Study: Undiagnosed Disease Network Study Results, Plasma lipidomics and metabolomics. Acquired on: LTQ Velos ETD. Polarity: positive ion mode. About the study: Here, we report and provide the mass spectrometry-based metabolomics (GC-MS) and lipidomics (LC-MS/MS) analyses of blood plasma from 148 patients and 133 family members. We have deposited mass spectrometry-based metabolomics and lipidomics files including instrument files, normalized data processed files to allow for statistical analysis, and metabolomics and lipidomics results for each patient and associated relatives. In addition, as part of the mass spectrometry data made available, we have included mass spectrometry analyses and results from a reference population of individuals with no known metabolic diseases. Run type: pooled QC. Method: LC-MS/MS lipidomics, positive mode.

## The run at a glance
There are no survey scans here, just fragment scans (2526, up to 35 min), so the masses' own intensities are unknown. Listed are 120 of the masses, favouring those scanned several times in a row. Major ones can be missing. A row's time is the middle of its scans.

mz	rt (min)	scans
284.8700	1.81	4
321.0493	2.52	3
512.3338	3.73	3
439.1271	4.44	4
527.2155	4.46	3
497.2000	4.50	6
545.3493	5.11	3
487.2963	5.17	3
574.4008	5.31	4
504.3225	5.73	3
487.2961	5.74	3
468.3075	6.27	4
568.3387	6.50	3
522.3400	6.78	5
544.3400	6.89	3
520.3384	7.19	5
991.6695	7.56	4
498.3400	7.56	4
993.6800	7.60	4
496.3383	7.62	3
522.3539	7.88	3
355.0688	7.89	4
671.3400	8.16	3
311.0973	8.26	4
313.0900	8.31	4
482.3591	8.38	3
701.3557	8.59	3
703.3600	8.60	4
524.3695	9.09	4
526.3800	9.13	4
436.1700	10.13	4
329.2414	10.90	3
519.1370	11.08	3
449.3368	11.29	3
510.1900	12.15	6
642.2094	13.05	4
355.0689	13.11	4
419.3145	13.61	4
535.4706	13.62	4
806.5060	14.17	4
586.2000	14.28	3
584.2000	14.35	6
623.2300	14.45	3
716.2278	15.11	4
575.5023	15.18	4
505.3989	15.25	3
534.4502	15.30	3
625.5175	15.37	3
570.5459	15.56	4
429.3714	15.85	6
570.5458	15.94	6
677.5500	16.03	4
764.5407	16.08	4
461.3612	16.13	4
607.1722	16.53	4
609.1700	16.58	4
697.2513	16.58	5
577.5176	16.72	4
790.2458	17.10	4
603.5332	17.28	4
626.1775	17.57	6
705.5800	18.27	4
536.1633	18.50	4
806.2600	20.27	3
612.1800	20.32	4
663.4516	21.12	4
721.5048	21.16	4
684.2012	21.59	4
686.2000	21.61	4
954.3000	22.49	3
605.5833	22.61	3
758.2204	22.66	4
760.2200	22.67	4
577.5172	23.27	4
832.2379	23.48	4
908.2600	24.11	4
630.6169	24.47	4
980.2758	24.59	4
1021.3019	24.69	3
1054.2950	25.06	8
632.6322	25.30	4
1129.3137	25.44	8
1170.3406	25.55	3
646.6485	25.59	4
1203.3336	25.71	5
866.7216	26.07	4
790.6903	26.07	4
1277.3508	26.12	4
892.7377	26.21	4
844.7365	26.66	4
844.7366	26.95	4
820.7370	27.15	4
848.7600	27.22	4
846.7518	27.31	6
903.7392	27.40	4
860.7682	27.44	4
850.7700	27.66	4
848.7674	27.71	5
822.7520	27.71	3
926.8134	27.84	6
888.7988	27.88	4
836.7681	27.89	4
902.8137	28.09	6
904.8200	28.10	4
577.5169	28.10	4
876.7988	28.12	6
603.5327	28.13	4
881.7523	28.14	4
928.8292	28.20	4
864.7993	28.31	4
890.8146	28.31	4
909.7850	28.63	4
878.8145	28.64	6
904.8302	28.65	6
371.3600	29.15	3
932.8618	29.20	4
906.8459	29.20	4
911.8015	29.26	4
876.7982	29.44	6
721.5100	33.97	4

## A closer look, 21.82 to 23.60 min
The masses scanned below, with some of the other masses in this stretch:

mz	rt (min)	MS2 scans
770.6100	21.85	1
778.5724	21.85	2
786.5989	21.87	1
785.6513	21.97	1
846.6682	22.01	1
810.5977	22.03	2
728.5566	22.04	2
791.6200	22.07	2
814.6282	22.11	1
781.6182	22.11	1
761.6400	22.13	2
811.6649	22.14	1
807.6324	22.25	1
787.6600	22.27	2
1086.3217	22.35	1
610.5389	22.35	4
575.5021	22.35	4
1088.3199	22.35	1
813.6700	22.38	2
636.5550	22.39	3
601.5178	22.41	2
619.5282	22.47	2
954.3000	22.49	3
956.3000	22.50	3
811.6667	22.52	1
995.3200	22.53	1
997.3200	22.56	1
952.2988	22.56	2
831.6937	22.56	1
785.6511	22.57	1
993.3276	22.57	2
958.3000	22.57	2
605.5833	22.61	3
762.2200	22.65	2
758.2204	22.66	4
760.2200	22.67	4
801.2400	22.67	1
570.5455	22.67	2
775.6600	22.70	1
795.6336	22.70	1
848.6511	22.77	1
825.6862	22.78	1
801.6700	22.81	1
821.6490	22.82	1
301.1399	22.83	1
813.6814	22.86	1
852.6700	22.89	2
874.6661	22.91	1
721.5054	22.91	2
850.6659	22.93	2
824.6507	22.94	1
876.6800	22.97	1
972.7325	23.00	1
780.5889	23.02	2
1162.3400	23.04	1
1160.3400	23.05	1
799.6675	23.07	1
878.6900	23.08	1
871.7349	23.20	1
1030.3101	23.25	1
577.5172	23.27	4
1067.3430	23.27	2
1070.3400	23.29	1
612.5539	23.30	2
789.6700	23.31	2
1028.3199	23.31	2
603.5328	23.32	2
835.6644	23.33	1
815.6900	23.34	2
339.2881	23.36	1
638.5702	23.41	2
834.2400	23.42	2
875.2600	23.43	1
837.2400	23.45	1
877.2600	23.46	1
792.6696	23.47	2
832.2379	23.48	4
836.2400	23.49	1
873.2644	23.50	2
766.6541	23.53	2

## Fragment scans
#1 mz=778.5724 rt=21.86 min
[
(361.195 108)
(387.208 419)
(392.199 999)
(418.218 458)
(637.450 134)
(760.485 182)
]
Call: The ion is C45H81NO7P+. Class: Glycerophospholipids. This scan alone may not settle the call.
Peaks: 361.195: C28H25+ | 387.208: C23H32O3P+ | 392.199: C21H31NO4P+

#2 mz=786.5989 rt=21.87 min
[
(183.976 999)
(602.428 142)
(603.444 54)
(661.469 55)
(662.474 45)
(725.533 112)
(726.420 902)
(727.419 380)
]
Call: Tentative composition C44H85NO8P+. Some main peaks are unassigned, so the spectrum may be mixed.

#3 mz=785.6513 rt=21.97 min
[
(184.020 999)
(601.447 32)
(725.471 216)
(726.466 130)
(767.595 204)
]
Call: The ion is C45H90N2O6P+. This scan alone may not settle the call.

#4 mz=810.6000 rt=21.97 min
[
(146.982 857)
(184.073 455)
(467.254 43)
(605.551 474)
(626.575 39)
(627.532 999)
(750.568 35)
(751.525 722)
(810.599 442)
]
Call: Tentatively the lipid PC 38:4 (C46H85NO8P, [M]+). This scan alone may not settle the call.
Peaks: 184.073: C5H15NO4P+ | 467.254: C25H40O6P+ | 605.551: C39H73O4+ | 627.532: C41H71O4+ | 751.525: C43H76O8P+ | 810.599: C46H85NO8P+ (precursor)

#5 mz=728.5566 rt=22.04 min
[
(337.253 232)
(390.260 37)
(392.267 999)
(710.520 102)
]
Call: Tentative composition C41H79NO7P+. This scan alone may not settle the call.

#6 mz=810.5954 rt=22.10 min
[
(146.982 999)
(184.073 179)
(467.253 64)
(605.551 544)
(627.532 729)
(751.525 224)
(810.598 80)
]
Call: The ion is C44H86NNaO8P+. This scan alone may not settle the call.
Peaks: 146.982: C2H5NaO4P+ | 467.253: C23H41NaO6P+ | 605.551: C39H73O4+ | 751.525: C41H77NaO8P+ | 810.598: C44H86NNaO8P+ (precursor)

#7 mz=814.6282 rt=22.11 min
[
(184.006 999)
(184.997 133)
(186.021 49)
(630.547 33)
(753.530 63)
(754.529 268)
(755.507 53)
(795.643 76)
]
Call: Tentative composition C46H89NO8P+. This scan alone may not settle the call.

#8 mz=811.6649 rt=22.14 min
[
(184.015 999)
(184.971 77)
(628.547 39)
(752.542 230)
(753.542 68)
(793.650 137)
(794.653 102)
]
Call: Probably SM 42:3;O2, C47H91N2O6P, as [M+H]+. This scan alone may not settle the call.

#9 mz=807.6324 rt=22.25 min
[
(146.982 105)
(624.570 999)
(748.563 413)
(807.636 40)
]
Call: Tentatively the lipid SM 40:2;O2 (C45H89N2O6P, [M+Na]+).
Peaks: 146.982: C2H5NaO4P+ | 748.563: C42H80NNaO6P+ | 807.636: C45H89N2NaO6P+ (precursor)

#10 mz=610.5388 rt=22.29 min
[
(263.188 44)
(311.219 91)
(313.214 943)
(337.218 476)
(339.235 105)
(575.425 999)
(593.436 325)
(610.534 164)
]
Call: The ion is C37H72NO5+. This scan alone may not settle the call. Some main peaks are unassigned, so the spectrum may be mixed.

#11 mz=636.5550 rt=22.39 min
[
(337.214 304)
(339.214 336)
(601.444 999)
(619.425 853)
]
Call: The ion is C39H74NO5+. This scan alone may not settle the call. Some main peaks are unassigned, so the spectrum may be mixed.

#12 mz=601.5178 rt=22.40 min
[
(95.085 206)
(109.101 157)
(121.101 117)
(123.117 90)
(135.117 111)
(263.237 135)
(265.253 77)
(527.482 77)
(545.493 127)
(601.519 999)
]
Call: Tentative composition C39H69O4+.
Peaks: 95.085: C7H11+ | 109.101: C8H13+ | 121.101: C9H13+ | 123.117: C9H15+ | 135.117: C10H15+ | 263.237: C18H31O+ | 265.253: C18H33O+ | 527.482: C36H63O2+ | 545.493: C36H65O3+ | 601.519: C39H69O4+ (precursor)

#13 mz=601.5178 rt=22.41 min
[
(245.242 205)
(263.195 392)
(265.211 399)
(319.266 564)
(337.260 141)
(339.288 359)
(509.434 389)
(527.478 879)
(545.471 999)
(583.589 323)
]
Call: Tentative composition C39H69O4+. This scan alone may not settle the call.

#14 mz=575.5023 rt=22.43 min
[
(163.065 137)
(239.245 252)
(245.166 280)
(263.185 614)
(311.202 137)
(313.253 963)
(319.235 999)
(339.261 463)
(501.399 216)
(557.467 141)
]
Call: The ion is C37H67O4+. This scan alone may not settle the call. Some main peaks are unassigned, so the spectrum may be mixed.

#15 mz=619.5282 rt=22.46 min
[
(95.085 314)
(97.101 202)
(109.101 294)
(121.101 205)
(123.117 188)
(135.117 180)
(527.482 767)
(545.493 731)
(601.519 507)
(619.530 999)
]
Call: Likely formula C39H70O5 ([M+H]+, ion C39H71O5+).
Peaks: 95.085: C7H11+ | 97.101: C7H13+ | 109.101: C8H13+ | 121.101: C9H13+ | 123.117: C9H15+ | 135.117: C10H15+ | 527.482: C36H63O2+ | 545.493: C36H65O3+ | 601.519: C39H69O4+ | 619.530: C39H71O5+ (precursor)

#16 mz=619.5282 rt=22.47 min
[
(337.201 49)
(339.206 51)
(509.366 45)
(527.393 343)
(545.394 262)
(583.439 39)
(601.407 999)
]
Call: The ion is C39H71O5+. This scan alone may not settle the call. Some main peaks are unassigned, so the spectrum may be mixed.

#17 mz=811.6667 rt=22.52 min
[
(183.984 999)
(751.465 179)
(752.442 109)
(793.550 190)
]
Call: The ion is C47H92N2O6P+. This scan alone may not settle the call. Some main peaks are unassigned, so the spectrum may be mixed.

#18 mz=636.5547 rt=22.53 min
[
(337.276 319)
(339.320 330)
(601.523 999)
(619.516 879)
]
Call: Appears at about the same time as scan 15, and together they fit one molecule, C39H70O5, as [M+H]+ there and [M+NH4]+ here. So this ion is probably C39H74NO5+.

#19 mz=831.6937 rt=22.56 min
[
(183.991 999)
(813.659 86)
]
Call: Likely formula C47H95N2O7P ([M+H]+, ion C47H96N2O7P+). This scan alone may not settle the call.
Peaks: 183.991: C7H5O4P+•

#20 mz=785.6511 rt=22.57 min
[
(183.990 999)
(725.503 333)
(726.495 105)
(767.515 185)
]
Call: Tentative composition C45H90N2O6P+. This scan alone may not settle the call.

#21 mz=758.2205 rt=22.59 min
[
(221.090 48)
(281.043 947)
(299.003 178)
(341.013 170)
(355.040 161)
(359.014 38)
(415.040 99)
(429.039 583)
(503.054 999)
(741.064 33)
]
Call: Reads as siloxane background ion. This scan alone may not settle the call.

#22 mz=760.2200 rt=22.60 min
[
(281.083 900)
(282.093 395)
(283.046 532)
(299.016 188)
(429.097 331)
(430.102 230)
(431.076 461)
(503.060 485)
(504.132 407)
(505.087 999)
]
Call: Reads as siloxane background ion. This scan alone may not settle the call.

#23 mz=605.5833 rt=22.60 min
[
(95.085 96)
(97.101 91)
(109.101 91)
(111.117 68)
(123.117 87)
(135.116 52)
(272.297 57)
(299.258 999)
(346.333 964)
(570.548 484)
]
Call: Reads as inorganic or metal-containing ion. This scan alone may not settle the call.

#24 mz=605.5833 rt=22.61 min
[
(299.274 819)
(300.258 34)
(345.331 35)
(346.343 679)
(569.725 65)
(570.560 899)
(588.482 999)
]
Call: Reads as inorganic or metal-containing ion. This scan alone may not settle the call.

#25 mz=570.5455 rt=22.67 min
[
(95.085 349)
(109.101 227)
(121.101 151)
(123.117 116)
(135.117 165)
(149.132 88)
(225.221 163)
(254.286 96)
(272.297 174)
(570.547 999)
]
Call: Small ions: 149.132 C11H17+, 135.117 C10H15+, 123.117 C9H15+, 121.101 C9H13+, 109.101 C8H13+, 95.085 C7H11+.

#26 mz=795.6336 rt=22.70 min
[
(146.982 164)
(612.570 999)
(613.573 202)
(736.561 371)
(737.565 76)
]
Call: Likely formula C44H89N2O6P ([M+Na]+, ion C44H89N2NaO6P+). Class: Sphingolipids.
Peaks: 146.982: C2H5NaO4P+ | 736.561: C41H80NNaO6P+

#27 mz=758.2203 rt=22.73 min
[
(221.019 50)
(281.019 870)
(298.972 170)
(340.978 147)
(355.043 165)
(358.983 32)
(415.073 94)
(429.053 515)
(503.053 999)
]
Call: Reads as siloxane background ion. This scan alone may not settle the call.

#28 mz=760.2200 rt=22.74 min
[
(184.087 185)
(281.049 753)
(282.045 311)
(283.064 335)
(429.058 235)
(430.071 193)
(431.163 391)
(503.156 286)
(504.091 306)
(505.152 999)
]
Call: Reads as siloxane background ion. This scan alone may not settle the call.

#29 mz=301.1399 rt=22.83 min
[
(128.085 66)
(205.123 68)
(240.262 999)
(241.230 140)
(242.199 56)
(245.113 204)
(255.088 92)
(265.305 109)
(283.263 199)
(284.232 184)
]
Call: Tentative composition C16H22NaO4+. This scan alone may not settle the call.

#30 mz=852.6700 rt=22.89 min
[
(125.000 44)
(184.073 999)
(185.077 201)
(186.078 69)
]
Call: Tentative composition C50H93NO7P+. The selected precursor is its M+2 isotope peak.

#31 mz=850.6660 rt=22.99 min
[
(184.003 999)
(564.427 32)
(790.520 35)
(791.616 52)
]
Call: Probably PC 42:3, C50H94NO8P, as [M+H-H2O]+.

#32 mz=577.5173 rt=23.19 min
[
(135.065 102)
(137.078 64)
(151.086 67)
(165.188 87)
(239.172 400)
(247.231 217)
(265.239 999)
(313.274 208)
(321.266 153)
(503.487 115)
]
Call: The ion is C37H69O4+. This scan alone may not settle the call. Some main peaks are unassigned, so the spectrum may be mixed.

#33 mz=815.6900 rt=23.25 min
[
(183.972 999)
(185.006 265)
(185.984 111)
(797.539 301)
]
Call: Tentative composition C47H94N2O6P+. The selected precursor is its M+2 isotope peak.

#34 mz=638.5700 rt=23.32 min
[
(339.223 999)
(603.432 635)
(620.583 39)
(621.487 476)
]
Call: Tentative composition C39H76NO5+. This scan alone may not settle the call. Some main peaks are unassigned, so the spectrum may be mixed.

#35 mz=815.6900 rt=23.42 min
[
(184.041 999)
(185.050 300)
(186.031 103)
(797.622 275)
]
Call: Tentative composition C47H94N2O6P+. The selected precursor is its M+2 isotope peak.

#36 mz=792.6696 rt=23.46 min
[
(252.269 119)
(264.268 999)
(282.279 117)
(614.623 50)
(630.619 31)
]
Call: Probably HexCer 42:2;O2, C48H91NO8, as [M+H-H2O]+.
Peaks: 252.269: C17H34N+ | 264.268: C18H34N+ | 282.279: C18H36NO+ | 614.623: C42H80NO+

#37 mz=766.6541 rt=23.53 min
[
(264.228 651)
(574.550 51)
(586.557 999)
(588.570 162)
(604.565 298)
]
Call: Likely formula C46H89NO8 ([M+H-H2O]+, ion C46H88NO7+). This scan alone may not settle the call.
Peaks: 586.557: C39H72NO2+ | 588.570: C39H74NO2+ | 604.565: C39H74NO3+

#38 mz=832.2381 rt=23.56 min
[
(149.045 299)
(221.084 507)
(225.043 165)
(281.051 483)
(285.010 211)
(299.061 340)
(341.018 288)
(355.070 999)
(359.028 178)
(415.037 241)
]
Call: Small ions: 149.045 C5H9O5+.

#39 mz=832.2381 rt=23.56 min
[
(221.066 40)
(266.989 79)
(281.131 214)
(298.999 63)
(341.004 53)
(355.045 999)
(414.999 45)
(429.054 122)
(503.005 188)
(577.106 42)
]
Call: Reads as siloxane background ion. This scan alone may not settle the call.

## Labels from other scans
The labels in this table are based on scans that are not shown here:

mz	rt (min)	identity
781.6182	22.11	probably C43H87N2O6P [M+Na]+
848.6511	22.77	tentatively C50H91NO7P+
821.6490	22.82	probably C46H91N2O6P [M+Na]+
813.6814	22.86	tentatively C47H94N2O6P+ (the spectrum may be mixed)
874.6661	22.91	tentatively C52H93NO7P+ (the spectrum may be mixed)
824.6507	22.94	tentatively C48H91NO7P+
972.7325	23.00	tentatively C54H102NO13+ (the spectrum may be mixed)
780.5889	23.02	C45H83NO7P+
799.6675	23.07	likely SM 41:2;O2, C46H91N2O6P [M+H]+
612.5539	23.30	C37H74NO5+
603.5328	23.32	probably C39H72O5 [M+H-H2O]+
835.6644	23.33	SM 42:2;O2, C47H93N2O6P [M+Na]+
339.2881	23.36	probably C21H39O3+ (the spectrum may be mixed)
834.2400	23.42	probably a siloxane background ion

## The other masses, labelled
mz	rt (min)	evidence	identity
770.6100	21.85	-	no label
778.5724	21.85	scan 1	probably C45H81NO7P+
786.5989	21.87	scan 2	tentatively C44H85NO8P+ (the spectrum may be mixed)
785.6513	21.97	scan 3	probably C45H90N2O6P+
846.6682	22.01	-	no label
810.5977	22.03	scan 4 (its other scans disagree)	tentatively PC 38:4, C46H85NO8P [M]+
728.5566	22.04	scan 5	tentatively C41H79NO7P+
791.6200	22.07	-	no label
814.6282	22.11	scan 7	tentatively C46H89NO8P+
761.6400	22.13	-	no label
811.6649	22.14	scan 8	likely SM 42:3;O2, C47H91N2O6P [M+H]+
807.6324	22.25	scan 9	tentatively SM 40:2;O2, C45H89N2O6P [M+Na]+
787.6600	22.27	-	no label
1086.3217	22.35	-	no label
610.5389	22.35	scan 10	probably C37H72NO5+ (the spectrum may be mixed)
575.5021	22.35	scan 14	probably C37H67O4+ (the spectrum may be mixed)
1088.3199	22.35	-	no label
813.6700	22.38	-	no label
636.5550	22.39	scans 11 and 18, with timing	probably [M+NH4]+ of the molecule that gives 619.5282 (C39H70O5)
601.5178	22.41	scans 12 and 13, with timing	probably [M+H-H2O]+ of the molecule that gives 619.5282 (C39H70O5)
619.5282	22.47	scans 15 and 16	probably C39H70O5 [M+H]+
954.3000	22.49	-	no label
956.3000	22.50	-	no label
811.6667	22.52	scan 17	probably C47H92N2O6P+ (the spectrum may be mixed)
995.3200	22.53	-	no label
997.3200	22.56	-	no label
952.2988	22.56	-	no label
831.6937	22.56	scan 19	probably C47H95N2O7P [M+H]+
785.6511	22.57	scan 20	tentatively C45H90N2O6P+
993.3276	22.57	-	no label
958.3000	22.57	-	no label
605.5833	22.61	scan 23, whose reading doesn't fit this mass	no label
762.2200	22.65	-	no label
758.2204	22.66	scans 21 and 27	probably a siloxane background ion
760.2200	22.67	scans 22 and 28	probably a siloxane background ion
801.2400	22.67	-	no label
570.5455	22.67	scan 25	no label
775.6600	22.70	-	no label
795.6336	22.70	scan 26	probably C44H89N2O6P [M+Na]+
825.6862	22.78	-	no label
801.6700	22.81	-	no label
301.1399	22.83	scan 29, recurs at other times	tentatively C16H22NaO4+ (perhaps background, or a peak's tail)
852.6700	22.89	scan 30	perhaps an isotope peak of C50H93NO7P+
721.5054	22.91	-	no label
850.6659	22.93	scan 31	likely PC 42:3, C50H94NO8P [M+H-H2O]+
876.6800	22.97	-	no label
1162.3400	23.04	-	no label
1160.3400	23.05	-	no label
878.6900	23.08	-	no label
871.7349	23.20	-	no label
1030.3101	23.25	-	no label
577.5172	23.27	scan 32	probably C37H69O4+ (the spectrum may be mixed)
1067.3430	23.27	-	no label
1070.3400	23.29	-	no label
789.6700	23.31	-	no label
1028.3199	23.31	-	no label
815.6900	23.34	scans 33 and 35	perhaps an isotope peak of C47H94N2O6P+
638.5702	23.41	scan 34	tentatively C39H76NO5+ (the spectrum may be mixed)
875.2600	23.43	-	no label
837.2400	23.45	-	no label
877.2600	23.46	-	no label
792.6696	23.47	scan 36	likely HexCer 42:2;O2, C48H91NO8 [M+H-H2O]+
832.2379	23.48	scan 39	probably a siloxane background ion
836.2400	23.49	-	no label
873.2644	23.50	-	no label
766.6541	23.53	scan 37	probably C46H89NO8 [M+H-H2O]+

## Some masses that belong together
- At 22.47 min, 3 masses probably come from one molecule, C39H70O5: 619.5282 [M+H]+, 636.5550 [M+NH4]+ and 601.5178 [M+H-H2O]+.